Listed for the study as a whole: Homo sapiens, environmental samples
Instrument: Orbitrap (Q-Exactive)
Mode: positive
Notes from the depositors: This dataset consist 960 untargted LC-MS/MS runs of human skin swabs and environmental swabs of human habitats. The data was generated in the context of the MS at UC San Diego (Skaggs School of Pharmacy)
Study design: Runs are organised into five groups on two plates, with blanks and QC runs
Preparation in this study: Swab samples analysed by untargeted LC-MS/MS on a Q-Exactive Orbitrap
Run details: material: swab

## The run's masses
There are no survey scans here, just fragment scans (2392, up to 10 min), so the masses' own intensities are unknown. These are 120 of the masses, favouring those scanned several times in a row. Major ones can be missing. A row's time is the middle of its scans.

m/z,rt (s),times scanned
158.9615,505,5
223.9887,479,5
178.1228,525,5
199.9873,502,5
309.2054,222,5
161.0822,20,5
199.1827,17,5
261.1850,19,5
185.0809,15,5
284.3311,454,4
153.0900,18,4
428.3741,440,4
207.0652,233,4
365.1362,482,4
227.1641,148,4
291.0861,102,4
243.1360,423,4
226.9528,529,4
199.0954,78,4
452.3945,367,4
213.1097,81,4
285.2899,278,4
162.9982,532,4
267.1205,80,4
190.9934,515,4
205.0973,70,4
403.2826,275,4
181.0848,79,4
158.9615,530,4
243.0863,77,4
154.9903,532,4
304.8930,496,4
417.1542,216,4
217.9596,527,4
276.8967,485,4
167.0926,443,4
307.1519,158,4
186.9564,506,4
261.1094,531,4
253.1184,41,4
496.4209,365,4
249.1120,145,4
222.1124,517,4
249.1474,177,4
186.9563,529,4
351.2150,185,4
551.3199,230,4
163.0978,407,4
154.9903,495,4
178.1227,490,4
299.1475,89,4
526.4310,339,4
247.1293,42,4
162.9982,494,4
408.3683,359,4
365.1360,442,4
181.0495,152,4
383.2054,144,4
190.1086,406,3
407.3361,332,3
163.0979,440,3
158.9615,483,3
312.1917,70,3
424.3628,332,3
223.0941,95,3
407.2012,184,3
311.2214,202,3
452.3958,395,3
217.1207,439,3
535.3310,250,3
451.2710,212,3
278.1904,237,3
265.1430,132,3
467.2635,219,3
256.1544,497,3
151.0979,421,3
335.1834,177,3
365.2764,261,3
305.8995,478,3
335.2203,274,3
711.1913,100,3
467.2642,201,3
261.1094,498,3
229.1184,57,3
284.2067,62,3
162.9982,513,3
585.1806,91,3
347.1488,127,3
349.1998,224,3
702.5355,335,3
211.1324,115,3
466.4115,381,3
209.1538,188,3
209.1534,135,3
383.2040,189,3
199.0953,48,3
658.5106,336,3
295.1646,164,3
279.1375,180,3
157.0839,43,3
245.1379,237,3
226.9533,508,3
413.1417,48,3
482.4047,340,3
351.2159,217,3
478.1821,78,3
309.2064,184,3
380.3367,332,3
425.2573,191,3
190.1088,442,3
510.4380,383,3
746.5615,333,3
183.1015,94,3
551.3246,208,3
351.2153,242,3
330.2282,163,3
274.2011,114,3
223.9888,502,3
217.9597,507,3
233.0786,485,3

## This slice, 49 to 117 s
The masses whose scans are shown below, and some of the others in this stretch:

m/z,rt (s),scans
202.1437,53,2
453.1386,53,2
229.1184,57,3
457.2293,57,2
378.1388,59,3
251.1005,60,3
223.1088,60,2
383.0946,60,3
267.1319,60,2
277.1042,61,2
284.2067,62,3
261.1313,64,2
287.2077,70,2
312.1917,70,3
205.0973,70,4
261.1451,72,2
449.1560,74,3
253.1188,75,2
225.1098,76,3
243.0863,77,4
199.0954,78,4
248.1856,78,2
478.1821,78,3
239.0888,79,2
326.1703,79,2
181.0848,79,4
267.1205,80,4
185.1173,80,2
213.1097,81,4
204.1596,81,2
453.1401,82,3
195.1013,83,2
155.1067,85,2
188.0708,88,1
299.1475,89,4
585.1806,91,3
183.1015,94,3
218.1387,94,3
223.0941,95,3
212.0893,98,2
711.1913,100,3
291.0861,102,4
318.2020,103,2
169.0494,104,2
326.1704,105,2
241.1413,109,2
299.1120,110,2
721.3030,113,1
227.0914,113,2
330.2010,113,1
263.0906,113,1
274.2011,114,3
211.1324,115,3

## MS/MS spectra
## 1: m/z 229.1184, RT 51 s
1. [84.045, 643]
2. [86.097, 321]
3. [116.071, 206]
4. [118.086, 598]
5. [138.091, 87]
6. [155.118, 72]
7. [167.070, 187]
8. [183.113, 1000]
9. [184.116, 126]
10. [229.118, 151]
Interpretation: [M+H]+ of C10H16N2O4. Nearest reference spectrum Pyroglutamylvaline, C1CC(=O)NC1C(=O)NC(C(=O)O)C(C)C; the fit is partial, so an isomer is as likely.
Assigned peaks: m/z 84.045 C4H6NO+ (loss of C6H11NO3) | m/z 86.097 C5H12N+ (loss of C5H5NO4) | m/z 116.071 C5H10NO2+ (loss of C5H7NO2) | m/z 118.086 C5H12NO2+ (loss of C5H5NO2) | m/z 138.091 C8H12NO+ (loss of C2H5NO3) | m/z 155.118 C8H15N2O+ (loss of C2H2O3) | m/z 183.113 C9H15N2O2+ (loss of CH2O2) | m/z 229.118 C10H17N2O4+ precursor

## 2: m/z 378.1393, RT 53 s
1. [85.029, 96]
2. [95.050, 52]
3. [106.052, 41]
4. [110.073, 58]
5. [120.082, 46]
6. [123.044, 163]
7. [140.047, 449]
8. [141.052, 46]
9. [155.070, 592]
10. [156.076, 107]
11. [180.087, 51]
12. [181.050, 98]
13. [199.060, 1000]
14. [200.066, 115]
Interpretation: Glucosyringic acid, COc1cc(C(=O)O)cc(OC)c1OC1OC(CO)C(O)C(O)C1O or a close isomer (C15H20O10, [M+NH4]+). (p = 0.94). Likely class: Tannins.
Assigned peaks: m/z 85.029 C4H5O2+ | m/z 95.050 C6H7O+ | m/z 123.044 C7H7O2+ | m/z 140.047 C7H8O3+• | m/z 155.070 C8H11O3+ | m/z 180.087 C6H14NO5+ (loss of C9H10O5) | m/z 181.050 C9H9O4+ (loss of C6H15NO6) | m/z 199.060 C9H11O5+ (loss of C6H13NO5)
Chance of each structure for C15H20O10 [M+NH4]+: Glucosyringic acid, COc1cc(C(=O)O)cc(OC)c1OC1OC(CO)C(O)C(O)C1O, p=40% | Benzoic acid + 1O, 2MeO, O-Hex, COc1cc(C(=O)OC2OC(CO)C(O)C(O)C2O)cc(OC)c1O, p=12% | none of these, p=48%

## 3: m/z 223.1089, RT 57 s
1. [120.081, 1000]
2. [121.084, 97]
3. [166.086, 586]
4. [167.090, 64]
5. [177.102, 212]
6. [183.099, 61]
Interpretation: [M+H]+, C11H14N2O3, c1(CC(NC(=O)CN)C(=O)O)ccccc1, Glycyl-L-phenylalanine [level 2] Regioisomers cannot be ruled out by MS2.
Assigned peaks: m/z 120.081 C8H10N+ phenylalanine immonium | m/z 166.086 C9H12NO2+ from *NC(Cc1ccccc1)C(=O)O | m/z 177.102 C10H13N2O+ (loss of CH2O2)

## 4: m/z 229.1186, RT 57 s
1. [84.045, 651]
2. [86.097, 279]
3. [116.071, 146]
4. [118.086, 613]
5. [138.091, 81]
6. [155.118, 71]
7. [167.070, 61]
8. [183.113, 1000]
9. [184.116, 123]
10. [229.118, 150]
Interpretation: [M+H]+ of C10H16N2O4. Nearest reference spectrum Pyroglutamylvaline, O=C(O)C(NC(=O)C1CCC(=O)N1)C(C)C; the fit is partial, so an isomer is as likely. (Organic acids and derivatives > Carboxylic acids and derivatives).
Assigned peaks: m/z 84.045 C4H6NO+ (loss of C6H11NO3) | m/z 86.097 C5H12N+ (loss of C5H5NO4) | m/z 116.071 C5H10NO2+ (loss of C5H7NO2) | m/z 118.086 C5H12NO2+ (loss of C5H5NO2) | m/z 138.091 C8H12NO+ (loss of C2H5NO3) | m/z 155.118 C8H15N2O+ (loss of C2H2O3) | m/z 183.113 C9H15N2O2+ (loss of CH2O2) | m/z 229.118 C10H17N2O4+ precursor

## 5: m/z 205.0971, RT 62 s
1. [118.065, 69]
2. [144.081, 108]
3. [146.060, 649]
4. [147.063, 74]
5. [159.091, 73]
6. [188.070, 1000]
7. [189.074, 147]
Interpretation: [M+H]+ of Tryptophan (C11H12N2O2); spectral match. c1ccc2c(CC(N)C(=O)O)c[nH]c2c1 Ambiguous: O=C(O)CNCc1c[nH]c2ccccc12 fits too.
Assigned peaks: m/z 118.065 C8H8N+ (loss of C3H5NO2) | m/z 144.081 C10H10N+ (loss of CH3NO2) | m/z 146.060 C9H8NO+ (loss of C2H5NO) | m/z 159.091 C10H11N2+ (loss of CH2O2) | m/z 188.070 C11H10NO2+ (loss of NH3)

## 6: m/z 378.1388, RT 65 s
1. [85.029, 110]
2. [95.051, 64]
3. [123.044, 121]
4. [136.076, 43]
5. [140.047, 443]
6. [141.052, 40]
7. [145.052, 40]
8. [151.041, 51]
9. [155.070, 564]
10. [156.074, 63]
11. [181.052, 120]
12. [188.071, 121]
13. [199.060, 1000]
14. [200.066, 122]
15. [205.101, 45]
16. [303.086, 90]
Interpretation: Glucosyringic acid, COc1cc(C(=O)O)cc(OC)c1OC1OC(CO)C(O)C(O)C1O or a close isomer (C15H20O10, [M+NH4]+). (p = 0.93). Likely class: Tannins.
Assigned peaks: m/z 85.029 C4H5O2+ | m/z 123.044 C7H7O2+ | m/z 140.047 C7H8O3+• | m/z 155.070 C8H11O3+ | m/z 181.052 C12H7NO+• | m/z 188.071 C11H10NO2+ | m/z 199.060 C9H11O5+ (loss of C6H13NO5)
Chance of each structure for C15H20O10 [M+NH4]+: Glucosyringic acid, COc1cc(C(=O)O)cc(OC)c1OC1OC(CO)C(O)C(O)C1O, p=40% | Benzoic acid + 1O, 2MeO, O-Hex, COc1cc(C(=O)OC2OC(CO)C(O)C(O)C2O)cc(OC)c1O, p=12% | none of these, p=48%

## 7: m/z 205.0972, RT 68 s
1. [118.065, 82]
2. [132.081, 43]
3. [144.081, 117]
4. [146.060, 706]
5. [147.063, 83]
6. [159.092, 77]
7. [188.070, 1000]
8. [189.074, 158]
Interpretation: Neutral formula C11H12N2O2 ([M+H]+); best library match Tryptophan, SMILES NC(Cc1c[nH]c2ccccc12)C(=O)O. Ambiguous: O=C(O)CNCc1c[nH]c2ccccc12 fits too.
Assigned peaks: m/z 118.065 C8H8N+ (loss of C3H5NO2) | m/z 132.081 C9H10N+ (loss of C2H3NO2) | m/z 144.081 C10H10N+ (loss of CH3NO2) | m/z 146.060 C9H8NO+ (loss of C2H5NO) | m/z 159.092 C10H11N2+ (loss of CH2O2) | m/z 188.070 C11H10NO2+ (loss of NH3)

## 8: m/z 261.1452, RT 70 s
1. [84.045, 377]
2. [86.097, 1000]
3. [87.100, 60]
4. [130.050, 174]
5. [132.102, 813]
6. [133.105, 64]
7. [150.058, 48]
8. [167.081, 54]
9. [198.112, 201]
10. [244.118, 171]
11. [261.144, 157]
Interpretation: Neutral formula C11H20N2O5 ([M+H]+); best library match gamma-Glutamylleucine, SMILES CC(C)CC(N=C(O)CCC(N)C(=O)O)C(=O)O. A positional isomer or stereoisomer could give the same spectrum.
Assigned peaks: m/z 84.045 C4H6NO+ (loss of C7H15NO4) | m/z 86.097 C5H12N+ (loss of C6H9NO5) | m/z 130.050 C5H8NO3+ (loss of C6H13NO2) | m/z 132.102 C6H14NO2+ (loss of C5H7NO3) | m/z 198.112 C10H16NO3+ (loss of CH5NO2) | m/z 244.118 C11H18NO5+ (loss of NH3) | m/z 261.144 C11H21N2O5+ precursor

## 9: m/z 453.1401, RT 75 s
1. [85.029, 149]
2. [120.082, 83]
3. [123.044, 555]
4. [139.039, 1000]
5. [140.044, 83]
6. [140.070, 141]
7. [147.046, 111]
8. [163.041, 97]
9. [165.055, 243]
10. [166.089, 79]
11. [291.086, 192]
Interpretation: Ion C21H25O11+, likely [M+H]+ of C21H24O11; structure open. (p = 0.97). Likely class: Flavonoids.
Assigned peaks: m/z 85.029 C4H5O2+ | m/z 123.044 C7H7O2+ | m/z 139.039 C7H7O3+ | m/z 165.055 C9H9O3+ | m/z 291.086 C15H15O6+ (loss of C6H10O5)
Chance of each structure for C21H24O11 [M+H]+: Catechin 7-O-glucopyranoside, OCC1OC(Oc2cc(O)c3c(c2)OC(c2ccc(O)c(O)c2)C(O)C3)C(O)C(O)C1O, p=50% | Catechin-5-O-glucoside, OCC1OC(Oc2cc(O)cc3c2CC(O)C(c2ccc(O)c(O)c2)O3)C(O)C(O)C1O, p=17% | Catechin 4'-O-glucopyranoside, OCC1OC(Oc2ccc(C3Oc4cc(O)cc(O)c4CC3O)cc2O)C(O)C(O)C1O, p=7% | Catechin 3'-glucoside, OCC1OC(Oc2cc(C3Oc4cc(O)cc(O)c4CC3O)ccc2O)C(O)C(O)C1O, p=5% | none of these, p=21%

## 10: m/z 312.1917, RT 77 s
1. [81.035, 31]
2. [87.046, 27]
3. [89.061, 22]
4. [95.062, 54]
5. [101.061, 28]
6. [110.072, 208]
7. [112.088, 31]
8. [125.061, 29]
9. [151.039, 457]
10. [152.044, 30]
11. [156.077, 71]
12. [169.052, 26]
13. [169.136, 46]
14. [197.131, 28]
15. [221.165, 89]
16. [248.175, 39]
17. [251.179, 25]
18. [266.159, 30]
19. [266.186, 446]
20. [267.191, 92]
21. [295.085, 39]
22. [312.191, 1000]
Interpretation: Ion C15H26N3O4+, likely [M+H]+ of C15H25N3O4; structure open. (p = 0.92). Likely class: Carboxylic acids and derivatives.
Assigned peaks: m/z 110.072 C5H8N3+ | m/z 151.039 C8H7O3+ (loss of C7H19N3O) | m/z 156.077 C6H10N3O2+ (loss of C9H16O2) | m/z 221.165 C13H21N2O+ (loss of C2H5NO3) | m/z 248.175 C14H22N3O+ (loss of CH2O2 + H2O) | m/z 266.186 C14H24N3O2+ (loss of CH2O2) | m/z 312.191 C15H26N3O4+ precursor
Chance of each structure for C15H25N3O4 [M+H]+: CCCCCC1OC(O)CC1n1cnc(CC(N)C(=O)O)c1, p=9% | O=C(CCCCCCCCO)NC(Cc1cnc[nH]1)C(=O)O (in silico), p=6% | none of these, p=85%

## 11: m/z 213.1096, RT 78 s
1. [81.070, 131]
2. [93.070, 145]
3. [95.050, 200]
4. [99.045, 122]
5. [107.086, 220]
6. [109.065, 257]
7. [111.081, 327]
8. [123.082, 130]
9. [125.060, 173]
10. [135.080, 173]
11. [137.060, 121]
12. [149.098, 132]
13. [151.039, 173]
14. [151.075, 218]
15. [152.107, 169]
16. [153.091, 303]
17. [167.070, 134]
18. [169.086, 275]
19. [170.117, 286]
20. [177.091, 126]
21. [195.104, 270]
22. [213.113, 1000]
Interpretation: Ion formula C11H17O4+; adduct and structure open. (p = 0.90).
Assigned peaks: m/z 81.070 C6H9+ (loss of C5H8O4) | m/z 93.070 C7H9+ (loss of C4H8O4) | m/z 95.050 C6H7O+ (loss of C5H10O3) | m/z 99.045 C5H7O2+ (loss of C6H10O2) | m/z 107.086 C8H11+ (loss of C3H6O4) | m/z 109.065 C7H9O+ (loss of C4H8O3) | m/z 111.081 C7H11O+ (loss of C4H6O3) | m/z 125.060 C7H9O2+ (loss of C4H8O2) | m/z 135.080 C9H11O+ (loss of C2H6O3) | m/z 137.060 C8H9O2+ (loss of C3H8O2) | m/z 151.039 C8H7O3+ | m/z 151.075 C9H11O2+ (loss of C2H6O2) | m/z 153.091 C9H13O2+ (loss of C2H4O2) | m/z 167.070 C9H11O3+ (loss of C2H6O) | m/z 169.086 C9H13O3+ (loss of C2H4O) | m/z 177.091 C11H13O2+ (loss of 2 H2O) | m/z 213.113 C11H17O4+ precursor

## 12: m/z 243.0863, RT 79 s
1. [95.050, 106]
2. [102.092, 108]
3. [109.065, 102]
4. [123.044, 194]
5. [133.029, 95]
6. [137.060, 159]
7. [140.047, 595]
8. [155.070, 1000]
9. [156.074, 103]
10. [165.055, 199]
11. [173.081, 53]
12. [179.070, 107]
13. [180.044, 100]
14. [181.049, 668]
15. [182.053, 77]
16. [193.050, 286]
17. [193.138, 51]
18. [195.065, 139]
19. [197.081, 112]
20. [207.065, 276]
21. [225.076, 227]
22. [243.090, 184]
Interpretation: Ion C11H15O6+, likely [M+H]+ of C11H14O6; structure open. (p = 0.98). Likely class: Organooxygen compounds.
Assigned peaks: m/z 95.050 C6H7O+ (loss of C5H8O5) | m/z 109.065 C7H9O+ (loss of C4H6O5) | m/z 123.044 C7H7O2+ (loss of C4H8O4) | m/z 133.029 C8H5O2+ | m/z 137.060 C8H9O2+ (loss of C3H6O4) | m/z 140.047 C7H8O3+• | m/z 155.070 C8H11O3+ (loss of C3H4O3) | m/z 165.055 C9H9O3+ (loss of C2H6O3) | m/z 173.081 C8H13O4+ (loss of C3H2O2) | m/z 179.070 C10H11O3+ (loss of CH2O2 + H2O) | m/z 181.049 C9H9O4+ (loss of C2H6O2) | m/z 193.050 C10H9O4+ | m/z 195.065 C10H11O4+ (loss of CH4O2) | m/z 197.081 C10H13O4+ (loss of CH2O2) | m/z 207.065 C11H11O4+ (loss of 2 H2O) | m/z 225.076 C11H13O5+ (loss of H2O)
Chance of each structure for C11H14O6 [M+H]+: 2,3-dihydroxy-1-(4-hydroxy-3,5-dimethoxyphenyl)propan-1-one, COc1cc(C(=O)C(O)CO)cc(OC)c1O, p=48% | methyl 2-hydroxy-2-(4-hydroxy-3,5-dimethoxyphenyl)acetate, COC(=O)C(O)c1cc(OC)c(O)c(OC)c1, p=4% | none of these, p=48%

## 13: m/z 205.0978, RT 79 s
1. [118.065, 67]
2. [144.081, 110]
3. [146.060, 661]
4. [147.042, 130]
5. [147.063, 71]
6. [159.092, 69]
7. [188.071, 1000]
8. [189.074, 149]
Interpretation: Level 2: Tryptophan | C11H12N2O2 | [M+H]+ | NC(Cc1c[nH]c2ccccc12)C(=O)O The isomer O=C(O)CNCc1c[nH]c2ccccc12 fits about as well. Compound class: Indoles and derivatives.
Assigned peaks: m/z 118.065 C8H8N+ (loss of C3H5NO2) | m/z 144.081 C10H10N+ (loss of CH3NO2) | m/z 146.060 C9H8NO+ (loss of C2H5NO) | m/z 159.092 C10H11N2+ (loss of CH2O2) | m/z 188.071 C11H10NO2+ (loss of NH3)

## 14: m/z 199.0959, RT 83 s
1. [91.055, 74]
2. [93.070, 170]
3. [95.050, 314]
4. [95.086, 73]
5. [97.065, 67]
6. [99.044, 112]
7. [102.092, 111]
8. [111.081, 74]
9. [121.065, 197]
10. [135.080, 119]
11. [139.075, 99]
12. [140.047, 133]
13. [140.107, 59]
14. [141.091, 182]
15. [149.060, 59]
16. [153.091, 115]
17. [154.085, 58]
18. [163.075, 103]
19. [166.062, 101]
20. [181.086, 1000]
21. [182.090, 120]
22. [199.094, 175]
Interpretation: Ion formula C10H15O4+; adduct and structure open. (p = 1.00).
Assigned peaks: m/z 91.055 C7H7+ (loss of C3H8O4) | m/z 93.070 C7H9+ (loss of C3H6O4) | m/z 95.050 C6H7O+ (loss of C4H8O3) | m/z 95.086 C7H11+ (loss of C3H4O4) | m/z 97.065 C6H9O+ (loss of C4H6O3) | m/z 99.044 C5H7O2+ (loss of C5H8O2) | m/z 111.081 C7H11O+ (loss of C3H4O3) | m/z 121.065 C8H9O+ (loss of C2H6O3) | m/z 135.080 C9H11O+ (loss of CH2O2 + H2O) | m/z 139.075 C8H11O2+ (loss of C2H4O2) | m/z 140.047 C7H8O3+• | m/z 141.091 C8H13O2+ (loss of C2H2O2) | m/z 149.060 C9H9O2+ | m/z 153.091 C9H13O2+ (loss of CH2O2) | m/z 163.075 C10H11O2+ (loss of 2 H2O) | m/z 166.062 C9H10O3+• | m/z 181.086 C10H13O3+ (loss of H2O) | m/z 199.094 C10H15O4+ precursor

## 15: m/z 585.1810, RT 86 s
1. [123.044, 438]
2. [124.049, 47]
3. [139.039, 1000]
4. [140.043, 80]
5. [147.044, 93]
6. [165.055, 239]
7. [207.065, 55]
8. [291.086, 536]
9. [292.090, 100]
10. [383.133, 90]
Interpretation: Ion C26H33O15+, likely [M+H]+ of C26H32O15; structure open. (p = 0.98).
Assigned peaks: m/z 123.044 C7H7O2+ | m/z 139.039 C7H7O3+ | m/z 147.044 C9H7O2+ | m/z 165.055 C9H9O3+ | m/z 207.065 C11H11O4+ | m/z 291.086 C15H15O6+ | m/z 383.133 C18H23O9+

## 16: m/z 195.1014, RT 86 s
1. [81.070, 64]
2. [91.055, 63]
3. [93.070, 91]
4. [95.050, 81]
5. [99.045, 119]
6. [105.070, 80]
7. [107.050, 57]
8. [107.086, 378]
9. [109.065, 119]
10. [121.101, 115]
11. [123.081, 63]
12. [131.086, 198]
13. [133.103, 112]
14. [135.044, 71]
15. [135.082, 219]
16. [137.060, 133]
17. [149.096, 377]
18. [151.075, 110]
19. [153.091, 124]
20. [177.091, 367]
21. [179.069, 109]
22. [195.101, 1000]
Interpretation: Ion formula C11H15O3+; adduct and structure open. (p = 1.00).
Assigned peaks: m/z 81.070 C6H9+ (loss of C5H6O3) | m/z 91.055 C7H7+ (loss of C4H8O3) | m/z 93.070 C7H9+ (loss of C4H6O3) | m/z 95.050 C6H7O+ (loss of C5H8O2) | m/z 99.045 C5H7O2+ (loss of C6H8O) | m/z 105.070 C8H9+ (loss of C3H6O3) | m/z 107.050 C7H7O+ (loss of C4H8O2) | m/z 107.086 C8H11+ (loss of C3H4O3) | m/z 109.065 C7H9O+ (loss of C4H6O2) | m/z 121.101 C9H13+ (loss of C2H2O3) | m/z 123.081 C8H11O+ (loss of C3H4O2) | m/z 131.086 C10H11+ (loss of CH2O2 + H2O) | m/z 135.044 C8H7O2+ (loss of C3H8O) | m/z 137.060 C8H9O2+ (loss of C3H6O) | m/z 149.096 C10H13O+ (loss of CH2O2) | m/z 151.075 C9H11O2+ (loss of C2H4O) | m/z 153.091 C9H13O2+ (loss of C2H2O) | m/z 177.091 C11H13O2+ (loss of H2O) | m/z 195.101 C11H15O3+ precursor

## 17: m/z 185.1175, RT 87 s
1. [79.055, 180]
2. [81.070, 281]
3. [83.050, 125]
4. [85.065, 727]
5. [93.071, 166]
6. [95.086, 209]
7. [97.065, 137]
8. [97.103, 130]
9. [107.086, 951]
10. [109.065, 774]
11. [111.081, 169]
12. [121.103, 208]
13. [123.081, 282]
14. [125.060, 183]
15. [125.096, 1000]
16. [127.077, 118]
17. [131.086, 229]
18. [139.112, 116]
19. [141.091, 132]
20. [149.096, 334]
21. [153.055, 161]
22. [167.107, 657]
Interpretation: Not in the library, but it fragments like 6-[(2Z)-pent-2-en-1-yl]oxan-2-one (CCC=CCC1CCCC(=O)O1) offset by +15.9949 = +O. 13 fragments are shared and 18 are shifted. So [M+H]+ of C10H16O3. The link is tentative.
Assigned peaks: m/z 79.055 C6H7+ (loss of C4H10O3) | m/z 81.070 C6H9+ (loss of C4H8O3) | m/z 83.050 C5H7O+ (loss of C5H10O2) | m/z 85.065 C5H9O+ (loss of C5H8O2) | m/z 95.086 C7H11+ (loss of C3H6O3) | m/z 97.065 C6H9O+ (loss of C4H8O2) | m/z 107.086 C8H11+ (loss of C2H6O3) | m/z 109.065 C7H9O+ (loss of C3H8O2) | m/z 111.081 C7H11O+ (loss of C3H6O2) | m/z 123.081 C8H11O+ (loss of C2H6O2) | m/z 125.060 C7H9O2+ (loss of C3H8O) | m/z 125.096 C8H13O+ (loss of C2H4O2) | m/z 139.112 C9H15O+ (loss of CH2O2) | m/z 141.091 C8H13O2+ (loss of C2H4O) | m/z 149.096 C10H13O+ (loss of 2 H2O) | m/z 167.107 C10H15O2+ (loss of H2O)

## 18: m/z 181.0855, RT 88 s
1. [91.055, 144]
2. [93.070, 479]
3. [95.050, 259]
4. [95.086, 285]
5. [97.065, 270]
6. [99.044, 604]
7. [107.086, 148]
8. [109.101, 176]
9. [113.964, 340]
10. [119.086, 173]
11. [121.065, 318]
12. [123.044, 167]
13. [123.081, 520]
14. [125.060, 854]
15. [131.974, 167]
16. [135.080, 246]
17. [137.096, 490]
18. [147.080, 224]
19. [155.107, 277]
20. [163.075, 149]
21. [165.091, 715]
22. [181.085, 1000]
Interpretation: Tentative composition C10H13O3+. (p = 0.88).
Assigned peaks: m/z 91.055 C7H7+ (loss of C3H6O3) | m/z 93.070 C7H9+ (loss of C3H4O3) | m/z 95.050 C6H7O+ (loss of C4H6O2) | m/z 95.086 C7H11+ (loss of C3H2O3) | m/z 97.065 C6H9O+ (loss of C4H4O2) | m/z 99.044 C5H7O2+ (loss of C5H6O) | m/z 107.086 C8H11+ (loss of C2H2O3) | m/z 109.101 C8H13+ (loss of C2O3) | m/z 119.086 C9H11+ (loss of CH2O3) | m/z 121.065 C8H9O+ (loss of C2H4O2) | m/z 123.044 C7H7O2+ (loss of C3H6O) | m/z 123.081 C8H11O+ (loss of C2H2O2) | m/z 125.060 C7H9O2+ (loss of C3H4O) | m/z 135.080 C9H11O+ (loss of CH2O2) | m/z 137.096 C9H13O+ (loss of CO2) | m/z 163.075 C10H11O2+ (loss of H2O) | m/z 181.085 C10H13O3+ precursor

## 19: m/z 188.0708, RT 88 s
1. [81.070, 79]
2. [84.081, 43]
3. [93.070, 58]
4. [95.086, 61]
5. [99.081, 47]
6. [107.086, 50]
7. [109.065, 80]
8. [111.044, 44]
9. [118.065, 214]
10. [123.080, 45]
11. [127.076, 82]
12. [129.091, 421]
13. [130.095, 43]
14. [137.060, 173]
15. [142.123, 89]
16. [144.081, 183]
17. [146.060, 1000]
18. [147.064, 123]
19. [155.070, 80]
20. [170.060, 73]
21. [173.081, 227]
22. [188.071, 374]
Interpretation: Ion formula C11H10NO2+; adduct and structure open. (p = 1.00).
Assigned peaks: m/z 111.044 C6H7O2+ (loss of C5H3N) | m/z 118.065 C8H8N+ (loss of C3H2O2) | m/z 144.081 C10H10N+ (loss of CO2) | m/z 146.060 C9H8NO+ (loss of C2H2O) | m/z 170.060 C11H8NO+ (loss of H2O) | m/z 188.071 C11H10NO2+ precursor

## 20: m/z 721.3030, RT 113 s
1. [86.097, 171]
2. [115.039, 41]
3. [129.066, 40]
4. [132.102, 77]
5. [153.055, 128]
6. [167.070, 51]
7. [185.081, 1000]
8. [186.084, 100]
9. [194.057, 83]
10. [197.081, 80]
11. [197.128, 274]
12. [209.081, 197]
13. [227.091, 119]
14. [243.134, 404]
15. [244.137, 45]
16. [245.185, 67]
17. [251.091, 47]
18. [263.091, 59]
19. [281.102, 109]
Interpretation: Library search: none. No formula scored well. By mass alone: 153.055 C8H9O3+, 132.102 C6H14NO2+, 86.097 C5H12N+. Commonly read as 86.097 (leucine or isoleucine immonium), though other structures fit.

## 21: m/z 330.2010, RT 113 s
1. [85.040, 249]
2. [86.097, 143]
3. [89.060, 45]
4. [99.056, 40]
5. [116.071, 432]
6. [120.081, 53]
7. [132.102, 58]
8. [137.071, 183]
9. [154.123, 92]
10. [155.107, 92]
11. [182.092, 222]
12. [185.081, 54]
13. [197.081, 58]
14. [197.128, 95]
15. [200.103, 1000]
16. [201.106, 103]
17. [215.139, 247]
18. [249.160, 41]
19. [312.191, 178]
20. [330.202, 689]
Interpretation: Tentative composition C15H28N3O5+. A better scan would help confirm this. (p = 0.69).
Assigned peaks: m/z 85.040 C3H5N2O+ | m/z 86.097 C5H12N+ | m/z 89.060 C4H9O2+ | m/z 99.056 C4H7N2O+ | m/z 116.071 C5H10NO2+ | m/z 120.081 C8H10N+ | m/z 132.102 C6H14NO2+ (loss of C9H14N2O3) | m/z 137.071 C7H9N2O+ (loss of C8H19NO4) | m/z 154.123 C9H16NO+ (loss of C6H12N2O4) | m/z 155.107 C9H15O2+ (loss of C6H13N3O3) | m/z 182.092 C8H12N3O2+ (loss of C7H16O3) | m/z 185.081 C9H13O4+ (loss of C6H15N3O) | m/z 197.081 C10H13O4+ (loss of C5H15N3O) | m/z 197.128 C10H17N2O2+ (loss of C5H11NO3) | m/z 200.103 C8H14N3O3+ (loss of C7H14O2) | m/z 215.139 C10H19N2O3+ (loss of C5H9NO2) | m/z 249.160 C14H21N2O2+ | m/z 312.191 C15H26N3O4+ (loss of H2O) | m/z 330.202 C15H28N3O5+ precursor

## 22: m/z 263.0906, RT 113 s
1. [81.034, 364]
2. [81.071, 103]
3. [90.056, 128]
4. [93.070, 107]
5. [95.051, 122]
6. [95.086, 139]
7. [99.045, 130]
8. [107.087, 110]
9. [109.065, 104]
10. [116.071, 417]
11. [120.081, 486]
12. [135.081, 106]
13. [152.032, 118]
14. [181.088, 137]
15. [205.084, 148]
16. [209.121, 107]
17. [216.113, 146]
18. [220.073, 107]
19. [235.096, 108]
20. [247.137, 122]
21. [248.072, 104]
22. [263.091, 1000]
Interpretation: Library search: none. No formula scored well. Precursor loses CO to 235.096. By mass alone: 135.081 C9H11O+, 120.081 C8H10N+, 116.071 C5H10NO2+, 109.065 C7H9O+, 99.045 C5H7O2+, 95.086 C7H11+, 93.070 C7H9+, 90.056 C3H8NO2+, 81.071 C6H9+, 81.034 C5H5O+. Commonly read as 120.081 (phenylalanine immonium), though other structures fit.

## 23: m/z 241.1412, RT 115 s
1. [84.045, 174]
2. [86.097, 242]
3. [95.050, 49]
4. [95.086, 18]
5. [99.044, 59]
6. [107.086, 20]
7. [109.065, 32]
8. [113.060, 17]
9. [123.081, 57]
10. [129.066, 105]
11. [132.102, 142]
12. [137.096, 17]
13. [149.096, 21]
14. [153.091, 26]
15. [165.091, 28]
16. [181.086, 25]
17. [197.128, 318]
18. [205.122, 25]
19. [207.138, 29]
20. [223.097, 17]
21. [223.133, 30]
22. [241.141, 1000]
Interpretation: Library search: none. No formula scored well. By mass alone: 132.102 C6H14NO2+, 86.097 C5H12N+. Commonly read as 86.097 (leucine or isoleucine immonium), though other structures fit.

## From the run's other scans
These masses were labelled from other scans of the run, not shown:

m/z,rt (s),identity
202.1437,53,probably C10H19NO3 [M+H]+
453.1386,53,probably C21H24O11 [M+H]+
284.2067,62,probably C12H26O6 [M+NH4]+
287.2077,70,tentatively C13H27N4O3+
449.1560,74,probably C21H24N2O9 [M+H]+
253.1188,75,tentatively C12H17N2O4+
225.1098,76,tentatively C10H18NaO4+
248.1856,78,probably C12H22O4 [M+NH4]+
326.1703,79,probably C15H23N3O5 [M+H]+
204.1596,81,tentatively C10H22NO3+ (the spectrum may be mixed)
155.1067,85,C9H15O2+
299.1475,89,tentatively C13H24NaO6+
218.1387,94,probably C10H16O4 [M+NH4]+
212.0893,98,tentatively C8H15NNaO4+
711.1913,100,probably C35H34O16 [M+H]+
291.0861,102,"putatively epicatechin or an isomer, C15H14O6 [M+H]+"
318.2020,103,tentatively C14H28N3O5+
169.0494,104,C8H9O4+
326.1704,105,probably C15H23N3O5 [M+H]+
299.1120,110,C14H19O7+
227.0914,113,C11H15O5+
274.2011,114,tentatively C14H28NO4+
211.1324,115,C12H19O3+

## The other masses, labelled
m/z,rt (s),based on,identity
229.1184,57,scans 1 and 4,"tentatively Pyroglutamylvaline or an isomer, C10H16N2O4 [M+H]+"
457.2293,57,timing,probably [2M+H]+ of the molecule that gives 229.1184 (tentatively Pyroglutamylvaline or an isomer)
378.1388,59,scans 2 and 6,"Glucosyringic acid or an isomer, C15H20O10 [M+NH4]+"
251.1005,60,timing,probably [M+Na]+ of the molecule that gives 229.1184 (tentatively Pyroglutamylvaline or an isomer)
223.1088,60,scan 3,"putatively Glycyl-L-phenylalanine, C11H14N2O3 [M+H]+"
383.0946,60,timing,probably [M+Na]+ of the molecule that gives 378.1388 (Glucosyringic acid or an isomer)
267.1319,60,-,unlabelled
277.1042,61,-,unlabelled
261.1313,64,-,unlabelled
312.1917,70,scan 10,probably C15H25N3O4 [M+H]+
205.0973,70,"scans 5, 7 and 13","putatively Tryptophan or an isomer, C11H12N2O2 [M+H]+"
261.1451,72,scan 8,"putatively gamma-Glutamylleucine or an isomer, C11H20N2O5 [M+H]+"
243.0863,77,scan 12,probably C11H14O6 [M+H]+
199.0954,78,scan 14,C10H15O4+
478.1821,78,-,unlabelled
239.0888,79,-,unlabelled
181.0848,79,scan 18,tentatively C10H13O3+
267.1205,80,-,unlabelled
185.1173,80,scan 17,probably C10H16O3 [M+H]+
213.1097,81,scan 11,C11H17O4+
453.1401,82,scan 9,probably C21H24O11 [M+H]+
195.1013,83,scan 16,C11H15O3+
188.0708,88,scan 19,C11H10NO2+
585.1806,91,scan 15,probably C26H32O15 [M+H]+
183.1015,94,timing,probably [M+H-H2O]+ of the molecule that gives 218.1387 (C10H16O4)
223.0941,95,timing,probably [M+Na]+ of the molecule that gives 218.1387 (C10H16O4)
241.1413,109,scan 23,unlabelled
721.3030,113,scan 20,unlabelled
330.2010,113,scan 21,tentatively C15H28N3O5+
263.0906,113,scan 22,unlabelled

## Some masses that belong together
- At 57 s, 3 masses probably come from one molecule, tentatively Pyroglutamylvaline or an isomer (C10H16N2O4): 229.1184 [M+H]+, 251.1005 [M+Na]+ and 457.2293 [2M+H]+.
- At 59 s, 2 masses probably come from one molecule, Glucosyringic acid or an isomer (C15H20O10): 378.1388 [M+NH4]+ and 383.0946 [M+Na]+.
- At 94 s, 3 masses probably come from one molecule, C10H16O4: 218.1387 [M+NH4]+, 223.0941 [M+Na]+ and 183.1015 [M+H-H2O]+.